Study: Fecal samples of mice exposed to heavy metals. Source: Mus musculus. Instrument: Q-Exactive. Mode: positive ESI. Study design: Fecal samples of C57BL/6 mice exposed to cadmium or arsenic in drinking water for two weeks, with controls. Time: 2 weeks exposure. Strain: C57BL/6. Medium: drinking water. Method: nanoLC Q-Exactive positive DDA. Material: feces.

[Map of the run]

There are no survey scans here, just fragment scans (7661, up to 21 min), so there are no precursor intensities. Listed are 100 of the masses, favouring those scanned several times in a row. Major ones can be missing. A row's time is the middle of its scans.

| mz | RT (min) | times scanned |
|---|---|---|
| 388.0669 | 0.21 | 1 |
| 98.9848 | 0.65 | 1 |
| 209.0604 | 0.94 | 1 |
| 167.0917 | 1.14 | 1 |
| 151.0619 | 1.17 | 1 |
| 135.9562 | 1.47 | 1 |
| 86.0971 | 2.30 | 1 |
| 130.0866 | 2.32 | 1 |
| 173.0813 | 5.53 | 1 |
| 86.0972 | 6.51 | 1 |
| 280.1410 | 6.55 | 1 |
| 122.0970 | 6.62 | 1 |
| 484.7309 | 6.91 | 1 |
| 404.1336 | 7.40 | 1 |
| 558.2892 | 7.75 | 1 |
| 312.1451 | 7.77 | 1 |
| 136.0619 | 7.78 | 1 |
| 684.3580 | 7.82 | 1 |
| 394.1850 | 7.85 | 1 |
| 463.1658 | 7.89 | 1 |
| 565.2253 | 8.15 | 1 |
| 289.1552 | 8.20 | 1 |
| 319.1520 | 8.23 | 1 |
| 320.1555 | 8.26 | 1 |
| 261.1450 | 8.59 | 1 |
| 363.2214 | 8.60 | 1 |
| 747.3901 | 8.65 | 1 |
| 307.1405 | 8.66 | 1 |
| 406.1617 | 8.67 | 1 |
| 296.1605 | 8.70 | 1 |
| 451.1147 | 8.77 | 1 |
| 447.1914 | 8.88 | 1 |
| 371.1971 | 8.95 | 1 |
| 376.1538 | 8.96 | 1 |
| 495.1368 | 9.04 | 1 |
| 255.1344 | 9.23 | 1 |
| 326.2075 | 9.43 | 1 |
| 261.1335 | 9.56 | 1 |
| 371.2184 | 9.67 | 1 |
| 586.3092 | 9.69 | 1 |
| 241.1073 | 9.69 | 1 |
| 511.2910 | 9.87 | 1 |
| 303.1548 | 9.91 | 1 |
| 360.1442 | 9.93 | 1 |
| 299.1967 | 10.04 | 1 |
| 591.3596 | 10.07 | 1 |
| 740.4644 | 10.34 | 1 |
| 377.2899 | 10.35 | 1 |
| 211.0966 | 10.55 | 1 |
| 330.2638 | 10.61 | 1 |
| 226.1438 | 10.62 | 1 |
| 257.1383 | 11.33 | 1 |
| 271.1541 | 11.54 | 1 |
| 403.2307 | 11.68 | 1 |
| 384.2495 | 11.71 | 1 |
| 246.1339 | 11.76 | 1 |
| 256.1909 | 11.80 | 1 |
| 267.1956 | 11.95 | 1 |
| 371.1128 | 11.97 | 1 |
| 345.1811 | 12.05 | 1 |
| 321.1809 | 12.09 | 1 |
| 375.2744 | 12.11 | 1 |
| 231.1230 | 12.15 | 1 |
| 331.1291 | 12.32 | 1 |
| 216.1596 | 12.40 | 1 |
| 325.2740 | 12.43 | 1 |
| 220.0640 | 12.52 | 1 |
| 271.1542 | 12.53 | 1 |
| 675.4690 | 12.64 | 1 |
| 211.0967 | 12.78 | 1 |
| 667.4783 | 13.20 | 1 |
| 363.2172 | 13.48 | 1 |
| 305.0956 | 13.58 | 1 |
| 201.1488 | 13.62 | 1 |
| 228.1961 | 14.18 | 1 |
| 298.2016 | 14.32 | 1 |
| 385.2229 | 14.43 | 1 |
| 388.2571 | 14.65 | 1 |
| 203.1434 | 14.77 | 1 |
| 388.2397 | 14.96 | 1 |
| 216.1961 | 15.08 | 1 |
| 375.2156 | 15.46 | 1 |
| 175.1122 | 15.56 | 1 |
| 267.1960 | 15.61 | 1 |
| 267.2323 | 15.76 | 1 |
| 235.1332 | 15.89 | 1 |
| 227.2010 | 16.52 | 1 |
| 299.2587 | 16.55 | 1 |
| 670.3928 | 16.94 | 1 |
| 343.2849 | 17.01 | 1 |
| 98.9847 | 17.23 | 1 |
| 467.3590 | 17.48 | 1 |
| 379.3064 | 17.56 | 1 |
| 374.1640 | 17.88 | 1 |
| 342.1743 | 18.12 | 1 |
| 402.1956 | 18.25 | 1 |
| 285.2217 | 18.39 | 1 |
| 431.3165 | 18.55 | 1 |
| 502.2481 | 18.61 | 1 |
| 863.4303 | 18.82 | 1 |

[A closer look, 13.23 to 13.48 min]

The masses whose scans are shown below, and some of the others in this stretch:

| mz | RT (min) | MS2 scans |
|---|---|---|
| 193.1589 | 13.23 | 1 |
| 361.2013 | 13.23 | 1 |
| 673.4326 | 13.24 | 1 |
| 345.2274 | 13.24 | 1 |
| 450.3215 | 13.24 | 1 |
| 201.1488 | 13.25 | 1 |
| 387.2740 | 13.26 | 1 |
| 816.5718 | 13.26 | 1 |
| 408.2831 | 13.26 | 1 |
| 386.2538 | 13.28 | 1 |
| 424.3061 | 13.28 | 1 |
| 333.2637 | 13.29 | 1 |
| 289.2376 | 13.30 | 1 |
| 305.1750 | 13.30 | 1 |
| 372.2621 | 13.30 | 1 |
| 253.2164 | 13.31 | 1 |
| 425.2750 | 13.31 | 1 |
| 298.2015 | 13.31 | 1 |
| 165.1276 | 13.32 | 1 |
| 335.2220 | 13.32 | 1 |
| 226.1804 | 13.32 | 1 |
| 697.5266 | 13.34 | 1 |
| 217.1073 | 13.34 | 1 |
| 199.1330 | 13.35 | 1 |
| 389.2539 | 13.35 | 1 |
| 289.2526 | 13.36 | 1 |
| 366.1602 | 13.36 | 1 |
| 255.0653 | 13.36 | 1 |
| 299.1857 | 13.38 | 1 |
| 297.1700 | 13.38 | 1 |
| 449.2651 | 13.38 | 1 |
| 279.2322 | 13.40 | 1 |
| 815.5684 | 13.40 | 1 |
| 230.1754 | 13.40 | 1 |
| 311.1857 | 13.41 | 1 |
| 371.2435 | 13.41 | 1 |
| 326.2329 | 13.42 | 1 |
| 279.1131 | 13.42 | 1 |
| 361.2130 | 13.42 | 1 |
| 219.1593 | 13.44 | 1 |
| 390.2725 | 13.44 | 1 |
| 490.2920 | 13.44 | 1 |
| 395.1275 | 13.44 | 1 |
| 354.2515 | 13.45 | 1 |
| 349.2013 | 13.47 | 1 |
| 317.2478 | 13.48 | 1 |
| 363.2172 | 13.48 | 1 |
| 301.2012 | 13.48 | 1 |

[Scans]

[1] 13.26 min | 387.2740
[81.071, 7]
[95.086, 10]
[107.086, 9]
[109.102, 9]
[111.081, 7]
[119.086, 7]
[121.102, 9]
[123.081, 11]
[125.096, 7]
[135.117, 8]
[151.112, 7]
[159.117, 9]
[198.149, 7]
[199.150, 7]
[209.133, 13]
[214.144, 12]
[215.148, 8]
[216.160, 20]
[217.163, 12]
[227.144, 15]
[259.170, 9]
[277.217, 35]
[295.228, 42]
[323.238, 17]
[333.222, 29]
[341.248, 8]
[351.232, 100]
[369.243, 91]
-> Composition C21H39O6+; not identified further. This scan alone may not settle the call. Some main peaks are unassigned, so the spectrum may be mixed.

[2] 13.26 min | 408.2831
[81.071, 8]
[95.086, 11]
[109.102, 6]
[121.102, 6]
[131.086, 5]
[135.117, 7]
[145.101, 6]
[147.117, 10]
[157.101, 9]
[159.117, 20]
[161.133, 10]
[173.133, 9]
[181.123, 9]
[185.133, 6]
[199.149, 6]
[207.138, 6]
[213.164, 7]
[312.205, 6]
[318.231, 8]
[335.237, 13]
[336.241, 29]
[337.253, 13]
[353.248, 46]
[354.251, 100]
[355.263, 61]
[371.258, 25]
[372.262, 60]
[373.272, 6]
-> Best ion formula, uncertain: C24H39O5+. What was isolated is the M+1 isotope of that ion.

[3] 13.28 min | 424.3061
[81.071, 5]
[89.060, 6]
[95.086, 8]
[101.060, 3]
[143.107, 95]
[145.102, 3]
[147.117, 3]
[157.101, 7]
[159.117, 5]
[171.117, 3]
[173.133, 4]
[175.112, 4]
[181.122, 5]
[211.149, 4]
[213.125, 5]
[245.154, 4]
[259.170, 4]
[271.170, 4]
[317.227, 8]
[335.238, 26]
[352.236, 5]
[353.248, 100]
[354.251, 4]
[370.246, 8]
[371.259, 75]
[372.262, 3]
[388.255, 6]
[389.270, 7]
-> Tentatively CC(CCC(=O)O)C1CCC2C3C(=O)C(O)C4CC(O)CCC4(C)C3CCC12C or a related isomer (C24H38O5, [M+NH4]+). Confidence 0.69. Likely class: Steroids and steroid derivatives.
Candidates for C24H38O5 [M+NH4]+, with the chance of each: CC(CCC(=O)O)C1CCC2C3C(=O)C(O)C4CC(O)CCC4(C)C3CCC12C (0.13); none of these (0.87)
Peak assignments: 81.071: C6H9+; 95.086: C7H11+; 143.107: C8H15O2+; 157.101: C12H13+; 159.117: C12H15+; 181.122: C11H17O2+; 335.238: C24H31O+; 353.248: C24H33O2+; 371.259: C24H35O3+ (2 H2O + NH3 lost); 389.270: C24H37O4+ (H2O + NH3 lost)

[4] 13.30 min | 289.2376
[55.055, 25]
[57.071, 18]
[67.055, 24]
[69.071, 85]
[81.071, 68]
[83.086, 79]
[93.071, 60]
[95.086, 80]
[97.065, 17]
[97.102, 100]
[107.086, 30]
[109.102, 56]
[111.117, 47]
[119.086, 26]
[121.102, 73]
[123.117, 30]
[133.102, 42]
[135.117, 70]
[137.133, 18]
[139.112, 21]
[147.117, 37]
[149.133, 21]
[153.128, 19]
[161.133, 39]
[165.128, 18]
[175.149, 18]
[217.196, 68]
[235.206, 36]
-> C16H33O4+; most likely C16H32O4 as [M+H]+. No structure assigned. Confidence 1.00. Likely class: Fatty Acyls.
Candidates for C16H32O4 [M+H]+, with the chance of each: 10,16-dihydroxyhexadecanoic acid, O=C(O)CCCCCCCCC(O)CCCCCCO (0.13); 9,16-dihydroxy-palmitic acid, O=C(O)CCCCCCCC(O)CCCCCCCO (0.05); 11,16-dihydroxyhexadecanoic acid, O=C(O)CCCCCCCCCC(O)CCCCCO (0.03); none of these (0.79)
Peak assignments: 55.055: C4H7+; 57.071: C4H9+; 67.055: C5H7+; 69.071: C5H9+; 81.071: C6H9+; 83.086: C6H11+; 93.071: C7H9+; 95.086: C7H11+; 97.065: C6H9O+; 97.102: C7H13+ (C9H20O4 lost); 107.086: C8H11+; 109.102: C8H13+; 111.117: C8H15+ (C8H18O4 lost); 119.086: C9H11+; 121.102: C9H13+; 123.117: C9H15+; 133.102: C10H13+; 135.117: C10H15+; 137.133: C10H17+; 139.112: C9H15O+; 147.117: C11H15+; 149.133: C11H17+; 153.128: C10H17O+; 175.149: C13H19+; 217.196: C16H25+; 235.206: C16H27O+ (3 H2O lost)

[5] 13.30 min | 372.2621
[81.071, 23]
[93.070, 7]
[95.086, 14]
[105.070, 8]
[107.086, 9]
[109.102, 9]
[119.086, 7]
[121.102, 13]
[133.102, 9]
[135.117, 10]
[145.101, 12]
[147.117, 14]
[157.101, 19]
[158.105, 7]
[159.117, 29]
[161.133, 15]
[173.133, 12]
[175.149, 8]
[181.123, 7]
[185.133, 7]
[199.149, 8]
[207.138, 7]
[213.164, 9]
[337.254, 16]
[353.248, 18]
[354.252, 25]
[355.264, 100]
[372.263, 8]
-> Best ion formula, uncertain: C24H35O3+. What was isolated is the M+1 isotope of that ion. Confidence 0.80.

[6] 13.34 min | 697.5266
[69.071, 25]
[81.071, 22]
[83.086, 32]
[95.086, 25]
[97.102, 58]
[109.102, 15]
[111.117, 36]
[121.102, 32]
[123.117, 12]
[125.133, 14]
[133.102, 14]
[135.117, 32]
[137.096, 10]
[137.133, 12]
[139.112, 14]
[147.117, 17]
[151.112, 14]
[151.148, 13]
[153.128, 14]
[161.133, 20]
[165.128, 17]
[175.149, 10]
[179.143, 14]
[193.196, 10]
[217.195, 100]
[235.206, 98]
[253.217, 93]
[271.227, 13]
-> Tentative formulas, best first: C40H73O9+ 0.84. If right, neutral C40H72O9, [M+H]+. If C40H73O9+: assigned ions: 271.227 C16H31O3+, 253.217 C16H29O2+, 235.206 C16H27O+, 217.195 C16H25+, 193.196 C14H25+, 179.143 C12H19O+, 175.149 C13H19+, 165.128 C11H17O+, 161.133 C12H17+, 153.128 C10H17O+, 151.148 C11H19+, 151.112 C10H15O+, 147.117 C11H15+, 139.112 C9H15O+, 137.133 C10H17+, 137.096 C9H13O+, 135.117 C10H15+, 133.102 C10H13+, 125.133 C9H17+, 123.117 C9H15+, 121.102 C9H13+, 111.117 C8H15+, 109.102 C8H13+, 97.102 C7H13+, 95.086 C7H11+, 83.086 C6H11+, 81.071 C6H9+, 69.071 C5H9+. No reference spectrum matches.

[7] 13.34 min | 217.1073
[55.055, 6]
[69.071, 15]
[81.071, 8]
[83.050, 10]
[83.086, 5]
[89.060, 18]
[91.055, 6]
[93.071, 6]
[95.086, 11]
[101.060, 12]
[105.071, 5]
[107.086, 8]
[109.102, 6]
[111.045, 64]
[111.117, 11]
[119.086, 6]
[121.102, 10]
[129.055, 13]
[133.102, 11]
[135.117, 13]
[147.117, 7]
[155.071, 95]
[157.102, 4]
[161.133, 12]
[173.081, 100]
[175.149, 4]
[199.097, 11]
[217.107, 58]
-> C10H17O5+; most likely C10H16O5 as [M+H]+. No structure assigned. Confidence 0.76.
Candidates, with the chance of each: Lactone G (AA-DEG), O=C1CCCCC(=O)OCCOCCO1 as [M+H]+ (0.29); bis(2-hydroxyethyl) hexanedioate, O=C(CCCCC(=O)OCCO)OCCO as [M+H-H2O]+ (0.05); none of these (0.66)
Peak assignments: 55.055: C4H7+ (C6H10O5 lost); 69.071: C5H9+ (C5H8O5 lost); 81.071: C6H9+ (C4H8O5 lost); 83.050: C5H7O+ (C5H10O4 lost); 83.086: C6H11+ (C4H6O5 lost); 89.060: C4H9O2+ (C6H8O3 lost); 91.055: C7H7+; 93.071: C7H9+ (C3H8O5 lost); 95.086: C7H11+ (C3H6O5 lost); 101.060: C5H9O2+ (C5H8O3 lost); 105.071: C8H9+; 107.086: C8H11+ (C2H6O5 lost); 109.102: C8H13+ (C2H4O5 lost); 111.045: C6H7O2+ (C4H10O3 lost); 111.117: C8H15+ (C2H2O5 lost); 119.086: C9H11+; 121.102: C9H13+ (CH4O5 lost); 129.055: C6H9O3+ (C4H8O2 lost); 155.071: C8H11O3+ (C2H6O2 lost); 173.081: C8H13O4+ (C2H4O lost); 199.097: C10H15O4+ (H2O lost); 217.107: C10H17O5+ (precursor)

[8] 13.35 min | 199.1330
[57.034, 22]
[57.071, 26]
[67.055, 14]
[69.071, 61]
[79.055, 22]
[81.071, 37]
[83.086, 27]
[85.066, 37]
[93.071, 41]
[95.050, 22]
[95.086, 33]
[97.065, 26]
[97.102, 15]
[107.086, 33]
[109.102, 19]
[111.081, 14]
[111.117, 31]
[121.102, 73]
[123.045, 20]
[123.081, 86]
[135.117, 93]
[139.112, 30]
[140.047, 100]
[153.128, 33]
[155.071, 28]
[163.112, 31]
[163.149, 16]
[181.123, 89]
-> C11H19O3+; most likely C11H18O3 as [M+H]+. No structure assigned. Confidence 0.88.
Peak assignments: 57.034: C3H5O+ (C8H14O2 lost); 57.071: C4H9+ (C7H10O3 lost); 67.055: C5H7+ (C6H12O3 lost); 69.071: C5H9+ (C6H10O3 lost); 79.055: C6H7+ (C5H12O3 lost); 81.071: C6H9+ (C5H10O3 lost); 83.086: C6H11+ (C5H8O3 lost); 85.066: C5H9O+ (C6H10O2 lost); 93.071: C7H9+ (C4H10O3 lost); 95.050: C6H7O+ (C5H12O2 lost); 95.086: C7H11+ (C4H8O3 lost); 97.065: C6H9O+ (C5H10O2 lost); 97.102: C7H13+ (C4H6O3 lost); 107.086: C8H11+ (C3H8O3 lost); 109.102: C8H13+ (C3H6O3 lost); 111.081: C7H11O+ (C4H8O2 lost); 111.117: C8H15+ (C3H4O3 lost); 121.102: C9H13+ (C2H6O3 lost); 123.081: C8H11O+ (C3H8O2 lost); 135.117: C10H15+ (CH2O2 + H2O lost); 139.112: C9H15O+ (C2H4O2 lost); 153.128: C10H17O+ (CH2O2 lost); 155.071: C8H11O3+ (C3H8 lost); 163.112: C11H15O+ (2 H2O lost); 181.123: C11H17O2+ (H2O lost)

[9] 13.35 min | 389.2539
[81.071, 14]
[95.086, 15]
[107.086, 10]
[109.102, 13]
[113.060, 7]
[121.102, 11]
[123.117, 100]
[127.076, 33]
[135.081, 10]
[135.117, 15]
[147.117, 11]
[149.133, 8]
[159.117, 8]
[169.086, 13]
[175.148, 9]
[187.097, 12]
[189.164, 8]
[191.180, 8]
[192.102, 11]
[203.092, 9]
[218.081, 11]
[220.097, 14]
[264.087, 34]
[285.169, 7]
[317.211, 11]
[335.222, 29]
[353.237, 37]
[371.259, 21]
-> Best ion formula, uncertain: C20H37O7+. Confidence 0.50.
Peak assignments: 81.071: C6H9+; 95.086: C7H11+; 107.086: C8H11+; 109.102: C8H13+; 113.060: C6H9O2+; 121.102: C9H13+; 123.117: C9H15+; 127.076: C7H11O2+; 135.081: C9H11O+; 135.117: C10H15+; 147.117: C11H15+; 149.133: C11H17+; 159.117: C12H15+; 169.086: C9H13O3+; 175.148: C13H19+; 187.097: C9H15O4+; 189.164: C14H21+; 191.180: C14H23+ (C6H14O7 lost); 203.092: C9H15O5+ (C11H22O2 lost); 317.211: C20H29O3+; 335.222: C20H31O4+ (3 H2O lost)

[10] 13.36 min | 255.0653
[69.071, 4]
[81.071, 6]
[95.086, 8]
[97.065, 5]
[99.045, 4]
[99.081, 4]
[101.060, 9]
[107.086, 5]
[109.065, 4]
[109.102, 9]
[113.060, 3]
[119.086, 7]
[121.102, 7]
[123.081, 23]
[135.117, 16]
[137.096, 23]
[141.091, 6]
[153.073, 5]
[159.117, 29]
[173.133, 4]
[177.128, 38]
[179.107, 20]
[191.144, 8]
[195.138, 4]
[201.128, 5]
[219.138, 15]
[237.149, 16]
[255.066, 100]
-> Best ion formula, uncertain: C15H11O4+. This ion alone may not settle the call. Some main peaks are unassigned, so the spectrum may be mixed.

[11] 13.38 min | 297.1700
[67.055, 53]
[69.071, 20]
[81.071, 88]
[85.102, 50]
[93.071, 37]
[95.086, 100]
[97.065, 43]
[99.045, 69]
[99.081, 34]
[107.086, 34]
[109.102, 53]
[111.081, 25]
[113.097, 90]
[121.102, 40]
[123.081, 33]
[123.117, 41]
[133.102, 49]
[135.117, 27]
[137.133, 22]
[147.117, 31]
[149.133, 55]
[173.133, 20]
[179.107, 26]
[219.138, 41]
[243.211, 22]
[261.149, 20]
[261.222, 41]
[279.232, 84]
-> Composition C16H25O5+; not identified further. This scan alone may not settle the call. Confidence 0.97.
Peak assignments: 67.055: C5H7+; 69.071: C5H9+; 81.071: C6H9+; 85.102: C6H13+; 93.071: C7H9+; 95.086: C7H11+; 97.065: C6H9O+; 99.045: C5H7O2+ (C11H18O3 lost); 99.081: C6H11O+ (C10H14O4 lost); 107.086: C8H11+ (C8H14O5 lost); 109.102: C8H13+ (C8H12O5 lost); 111.081: C7H11O+ (C9H14O4 lost); 113.097: C7H13O+ (C9H12O4 lost); 121.102: C9H13+ (C7H12O5 lost); 123.081: C8H11O+ (C8H14O4 lost); 123.117: C9H15+ (C7H10O5 lost); 133.102: C10H13+ (C6H12O5 lost); 135.117: C10H15+ (C6H10O5 lost); 137.133: C10H17+ (C6H8O5 lost); 147.117: C11H15+ (C5H10O5 lost); 149.133: C11H17+ (C5H8O5 lost); 173.133: C13H17+ (C3H8O5 lost); 179.107: C11H15O2+ (C5H10O3 lost); 219.138: C14H19O2+ (C2H6O3 lost); 261.149: C16H21O3+ (2 H2O lost)

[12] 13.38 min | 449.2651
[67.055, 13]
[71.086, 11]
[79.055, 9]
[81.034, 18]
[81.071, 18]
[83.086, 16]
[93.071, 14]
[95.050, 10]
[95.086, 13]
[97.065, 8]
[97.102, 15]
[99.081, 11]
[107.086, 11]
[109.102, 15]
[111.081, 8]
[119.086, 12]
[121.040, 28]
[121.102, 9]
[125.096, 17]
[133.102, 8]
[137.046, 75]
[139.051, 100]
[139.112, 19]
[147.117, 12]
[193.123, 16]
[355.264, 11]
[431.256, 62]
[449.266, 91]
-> Losses from the precursor: H2O to 431.256. Low-mass fragments fit 147.117 C11H15+, 139.051 C6H7N2O2+, 133.102 C10H13+, 121.102 C9H13+, 119.086 C9H11+, 111.081 C7H11O+, 109.102 C8H13+, 107.086 C8H11+, 99.081 C6H11O+, 97.102 C7H13+, 97.065 C6H9O+, 95.086 C7H11+, 95.050 C6H7O+, 93.071 C7H9+, 83.086 C6H11+, 81.071 C6H9+, 81.034 C5H5O+, 79.055 C6H7+, 71.086 C5H11+, 67.055 C5H7+. No confident formula. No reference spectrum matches.

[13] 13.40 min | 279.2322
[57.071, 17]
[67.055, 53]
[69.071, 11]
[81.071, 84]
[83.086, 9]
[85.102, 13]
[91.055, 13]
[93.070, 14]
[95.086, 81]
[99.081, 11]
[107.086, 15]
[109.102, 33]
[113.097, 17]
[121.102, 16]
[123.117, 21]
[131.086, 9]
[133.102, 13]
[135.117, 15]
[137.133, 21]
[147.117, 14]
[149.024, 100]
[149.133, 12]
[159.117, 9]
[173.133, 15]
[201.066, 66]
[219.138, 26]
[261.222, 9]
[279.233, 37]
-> Composition C18H31O2+; not identified further. Confidence 1.00. Likely class: Fatty Acyls.
Peak assignments: 57.071: C4H9+; 67.055: C5H7+; 69.071: C5H9+; 81.071: C6H9+ (C12H22O2 lost); 83.086: C6H11+ (C12H20O2 lost); 85.102: C6H13+ (C12H18O2 lost); 91.055: C7H7+ (C11H24O2 lost); 93.070: C7H9+ (C11H22O2 lost); 95.086: C7H11+ (C11H20O2 lost); 99.081: C6H11O+ (C12H20O lost); 107.086: C8H11+ (C10H20O2 lost); 109.102: C8H13+ (C10H18O2 lost); 113.097: C7H13O+ (C11H18O lost); 121.102: C9H13+ (C9H18O2 lost); 123.117: C9H15+ (C9H16O2 lost); 131.086: C10H11+; 133.102: C10H13+ (C8H18O2 lost); 135.117: C10H15+ (C8H16O2 lost); 137.133: C10H17+ (C8H14O2 lost); 147.117: C11H15+ (C7H16O2 lost); 149.133: C11H17+ (C7H14O2 lost); 261.222: C18H29O+ (H2O lost); 279.233: C18H31O2+ (precursor)

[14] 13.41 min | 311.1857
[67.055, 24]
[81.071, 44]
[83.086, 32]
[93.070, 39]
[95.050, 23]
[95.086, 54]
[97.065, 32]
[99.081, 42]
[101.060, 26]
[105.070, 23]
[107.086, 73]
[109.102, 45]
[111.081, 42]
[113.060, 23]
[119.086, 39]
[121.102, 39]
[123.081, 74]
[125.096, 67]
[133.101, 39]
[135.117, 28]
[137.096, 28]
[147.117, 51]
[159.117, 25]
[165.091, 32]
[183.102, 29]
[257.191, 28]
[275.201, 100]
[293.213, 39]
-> Best ion formula, uncertain: C17H27O5+. Confidence 0.78.
Peak assignments: 67.055: C5H7+; 81.071: C6H9+; 83.086: C6H11+; 93.070: C7H9+; 95.050: C6H7O+; 95.086: C7H11+; 97.065: C6H9O+; 99.081: C6H11O+; 101.060: C5H9O2+; 105.070: C8H9+; 107.086: C8H11+; 109.102: C8H13+; 111.081: C7H11O+; 113.060: C6H9O2+ (C11H18O3 lost); 119.086: C9H11+ (C8H16O5 lost); 121.102: C9H13+ (C8H14O5 lost); 123.081: C8H11O+ (C9H16O4 lost); 125.096: C8H13O+ (C9H14O4 lost); 133.101: C10H13+ (C7H14O5 lost); 135.117: C10H15+ (C7H12O5 lost); 137.096: C9H13O+ (C8H14O4 lost); 147.117: C11H15+ (C6H12O5 lost); 159.117: C12H15+ (C5H12O5 lost); 165.091: C10H13O2+ (C7H14O3 lost); 183.102: C10H15O3+ (C7H12O2 lost)

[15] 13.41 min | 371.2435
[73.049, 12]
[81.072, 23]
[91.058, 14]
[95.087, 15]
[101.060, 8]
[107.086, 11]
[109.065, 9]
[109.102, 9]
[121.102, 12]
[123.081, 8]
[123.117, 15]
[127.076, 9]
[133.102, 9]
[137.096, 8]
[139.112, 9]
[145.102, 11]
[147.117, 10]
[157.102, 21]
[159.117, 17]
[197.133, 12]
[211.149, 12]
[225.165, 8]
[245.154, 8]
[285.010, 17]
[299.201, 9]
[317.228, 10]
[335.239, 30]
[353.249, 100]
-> Composition C20H35O6+; not identified further. This ion alone may not settle the call. Some main peaks are unassigned, so the spectrum may be mixed.

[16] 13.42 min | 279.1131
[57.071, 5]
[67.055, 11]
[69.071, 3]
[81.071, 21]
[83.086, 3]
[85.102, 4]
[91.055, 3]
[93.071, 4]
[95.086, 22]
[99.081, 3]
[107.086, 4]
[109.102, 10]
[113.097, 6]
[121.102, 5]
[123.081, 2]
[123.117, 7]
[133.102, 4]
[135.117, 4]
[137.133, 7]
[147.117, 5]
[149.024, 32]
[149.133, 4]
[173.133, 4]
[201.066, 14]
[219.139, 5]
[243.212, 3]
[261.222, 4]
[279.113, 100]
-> Losses from the precursor: C6H6 to 201.066. Low-mass fragments fit 173.133 C13H17+, 149.133 C11H17+, 147.117 C11H15+, 137.133 C10H17+, 135.117 C10H15+, 133.102 C10H13+, 123.117 C9H15+, 121.102 C9H13+, 113.097 C7H13O+, 109.102 C8H13+, 107.086 C8H11+, 99.081 C6H11O+, 95.086 C7H11+, 93.071 C7H9+, 91.055 C7H7+, 85.102 C6H13+, 83.086 C6H11+, 81.071 C6H9+, 69.071 C5H9+, 67.055 C5H7+, 57.071 C4H9+. No confident formula. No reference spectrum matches.

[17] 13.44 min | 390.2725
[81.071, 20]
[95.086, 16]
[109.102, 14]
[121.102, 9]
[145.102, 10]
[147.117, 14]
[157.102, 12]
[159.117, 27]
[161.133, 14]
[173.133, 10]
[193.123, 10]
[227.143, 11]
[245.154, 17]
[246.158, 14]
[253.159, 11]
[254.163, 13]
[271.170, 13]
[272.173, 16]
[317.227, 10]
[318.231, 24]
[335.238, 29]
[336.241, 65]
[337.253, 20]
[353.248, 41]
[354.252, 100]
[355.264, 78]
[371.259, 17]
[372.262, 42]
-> Composition C24H37O4+; not identified further. What was isolated is the M+1 isotope of that ion.

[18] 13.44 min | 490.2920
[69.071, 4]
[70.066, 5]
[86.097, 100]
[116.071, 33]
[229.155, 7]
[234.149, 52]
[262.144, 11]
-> Best ion formula, uncertain: C26H40N3O6+. Confidence 0.86. Likely class: Carboxylic acids and derivatives.
Peak assignments: 70.066: C4H8N+; 86.097: C5H12N+; 116.071: C5H10NO2+; 229.155: C11H21N2O3+; 234.149: C14H20NO2+; 262.144: C15H20NO3+

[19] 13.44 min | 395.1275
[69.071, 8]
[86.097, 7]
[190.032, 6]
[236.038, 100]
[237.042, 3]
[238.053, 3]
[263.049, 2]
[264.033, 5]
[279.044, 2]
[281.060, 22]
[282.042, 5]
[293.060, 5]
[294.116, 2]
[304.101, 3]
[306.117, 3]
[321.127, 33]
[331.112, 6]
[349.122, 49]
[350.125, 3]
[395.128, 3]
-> C18H23N2O6S+; most likely C18H22N2O6S as [M+H]+. No structure assigned. Confidence 0.81. Likely class: Carboxylic acids and derivatives.
Peak assignments: 69.071: C5H9+; 86.097: C5H12N+; 190.032: C10H8NOS+; 236.038: C11H10NO3S+ (C7H13NO3 lost); 264.033: C12H10NO4S+ (C6H13NO2 lost); 281.060: C12H13N2O4S+ (C6H10O2 lost); 293.060: C13H13N2O4S+ (C5H10O2 lost); 321.127: C16H21N2O3S+ (C2H2O3 lost); 331.112: C17H19N2O3S+ (CH2O2 + H2O lost); 349.122: C17H21N2O4S+ (CH2O2 lost); 395.128: C18H23N2O6S+ (precursor)

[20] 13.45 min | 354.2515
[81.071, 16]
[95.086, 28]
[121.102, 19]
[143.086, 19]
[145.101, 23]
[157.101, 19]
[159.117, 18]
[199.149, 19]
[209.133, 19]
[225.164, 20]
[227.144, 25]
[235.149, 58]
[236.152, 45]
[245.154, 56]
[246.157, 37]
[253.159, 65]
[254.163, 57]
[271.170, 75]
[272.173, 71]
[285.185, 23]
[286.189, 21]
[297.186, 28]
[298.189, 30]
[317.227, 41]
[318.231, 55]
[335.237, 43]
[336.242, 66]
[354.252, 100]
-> Composition C24H33O2+; not identified further. What was isolated is the M+1 isotope of that ion. Confidence 0.98.

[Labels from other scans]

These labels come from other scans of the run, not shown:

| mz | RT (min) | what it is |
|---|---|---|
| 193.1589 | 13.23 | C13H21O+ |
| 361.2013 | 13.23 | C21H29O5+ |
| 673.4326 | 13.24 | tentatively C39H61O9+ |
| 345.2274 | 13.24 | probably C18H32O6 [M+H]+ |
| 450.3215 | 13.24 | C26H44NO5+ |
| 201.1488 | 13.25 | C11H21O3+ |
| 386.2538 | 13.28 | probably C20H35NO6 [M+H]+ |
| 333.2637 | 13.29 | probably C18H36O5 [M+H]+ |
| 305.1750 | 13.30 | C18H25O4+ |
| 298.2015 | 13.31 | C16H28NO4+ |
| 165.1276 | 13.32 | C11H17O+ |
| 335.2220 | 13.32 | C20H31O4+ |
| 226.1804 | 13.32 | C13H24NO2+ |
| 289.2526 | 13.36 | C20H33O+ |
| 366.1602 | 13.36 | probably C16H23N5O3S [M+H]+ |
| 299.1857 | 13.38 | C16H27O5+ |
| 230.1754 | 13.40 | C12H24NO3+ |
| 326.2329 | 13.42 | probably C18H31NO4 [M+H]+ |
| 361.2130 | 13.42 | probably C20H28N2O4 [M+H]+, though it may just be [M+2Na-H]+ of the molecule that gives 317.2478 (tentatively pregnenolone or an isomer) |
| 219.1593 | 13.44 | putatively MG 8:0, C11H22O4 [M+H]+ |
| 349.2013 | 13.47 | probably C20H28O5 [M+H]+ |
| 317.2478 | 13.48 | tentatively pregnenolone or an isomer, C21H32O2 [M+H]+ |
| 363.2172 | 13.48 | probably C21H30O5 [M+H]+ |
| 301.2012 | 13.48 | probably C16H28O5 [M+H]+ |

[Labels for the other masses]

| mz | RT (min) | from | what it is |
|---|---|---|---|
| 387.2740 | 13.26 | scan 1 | probably C21H39O6+ (the spectrum may be mixed) |
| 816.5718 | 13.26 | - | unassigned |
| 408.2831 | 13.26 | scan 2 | perhaps an isotope peak of C24H39O5+ |
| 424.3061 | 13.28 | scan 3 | tentatively CC(CCC(=O)O)C1CCC2C3C(=O)C(O)C4CC(O)CCC4(C)C3CCC12C or an isomer, C24H38O5 [M+NH4]+ |
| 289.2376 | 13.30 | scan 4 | probably C16H32O4 [M+H]+ |
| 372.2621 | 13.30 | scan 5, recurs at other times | perhaps an isotope peak of C24H35O3+ (perhaps background, or a peak's tail) |
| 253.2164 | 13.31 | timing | probably [M+H-2H2O]+ of the molecule that gives 289.2376 (C16H32O4) |
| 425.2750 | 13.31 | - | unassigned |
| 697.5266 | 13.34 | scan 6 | unassigned |
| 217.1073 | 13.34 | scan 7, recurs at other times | probably C10H16O5 [M+H]+ (perhaps background, or a peak's tail) |
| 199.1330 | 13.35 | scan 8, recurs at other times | probably C11H18O3 [M+H]+ (perhaps background, or a peak's tail) |
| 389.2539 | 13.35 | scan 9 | tentatively C20H37O7+ |
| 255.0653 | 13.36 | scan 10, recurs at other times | tentatively C15H11O4+ (the spectrum may be mixed) (perhaps background, or a peak's tail) |
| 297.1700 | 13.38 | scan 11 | probably C16H25O5+ |
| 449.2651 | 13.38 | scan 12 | unassigned |
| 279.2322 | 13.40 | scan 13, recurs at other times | C18H31O2+ (perhaps background, or a peak's tail) |
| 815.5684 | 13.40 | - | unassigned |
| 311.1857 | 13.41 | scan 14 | tentatively C17H27O5+ |
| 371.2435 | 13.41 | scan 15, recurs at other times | probably C20H35O6+ (the spectrum may be mixed) (perhaps background, or a peak's tail) |
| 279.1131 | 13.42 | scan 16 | unassigned |
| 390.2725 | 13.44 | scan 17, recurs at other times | perhaps an isotope peak of C24H37O4+ (perhaps background, or a peak's tail) |
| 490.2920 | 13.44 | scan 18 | tentatively C26H40N3O6+ |
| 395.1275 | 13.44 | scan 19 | probably C18H22N2O6S [M+H]+ |
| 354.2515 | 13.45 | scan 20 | perhaps an isotope peak of C24H33O2+ |

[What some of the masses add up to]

- At 13.30 min, 2 masses probably come from one molecule, C16H32O4: 289.2376 [M+H]+ and 253.2164 [M+H-2H2O]+.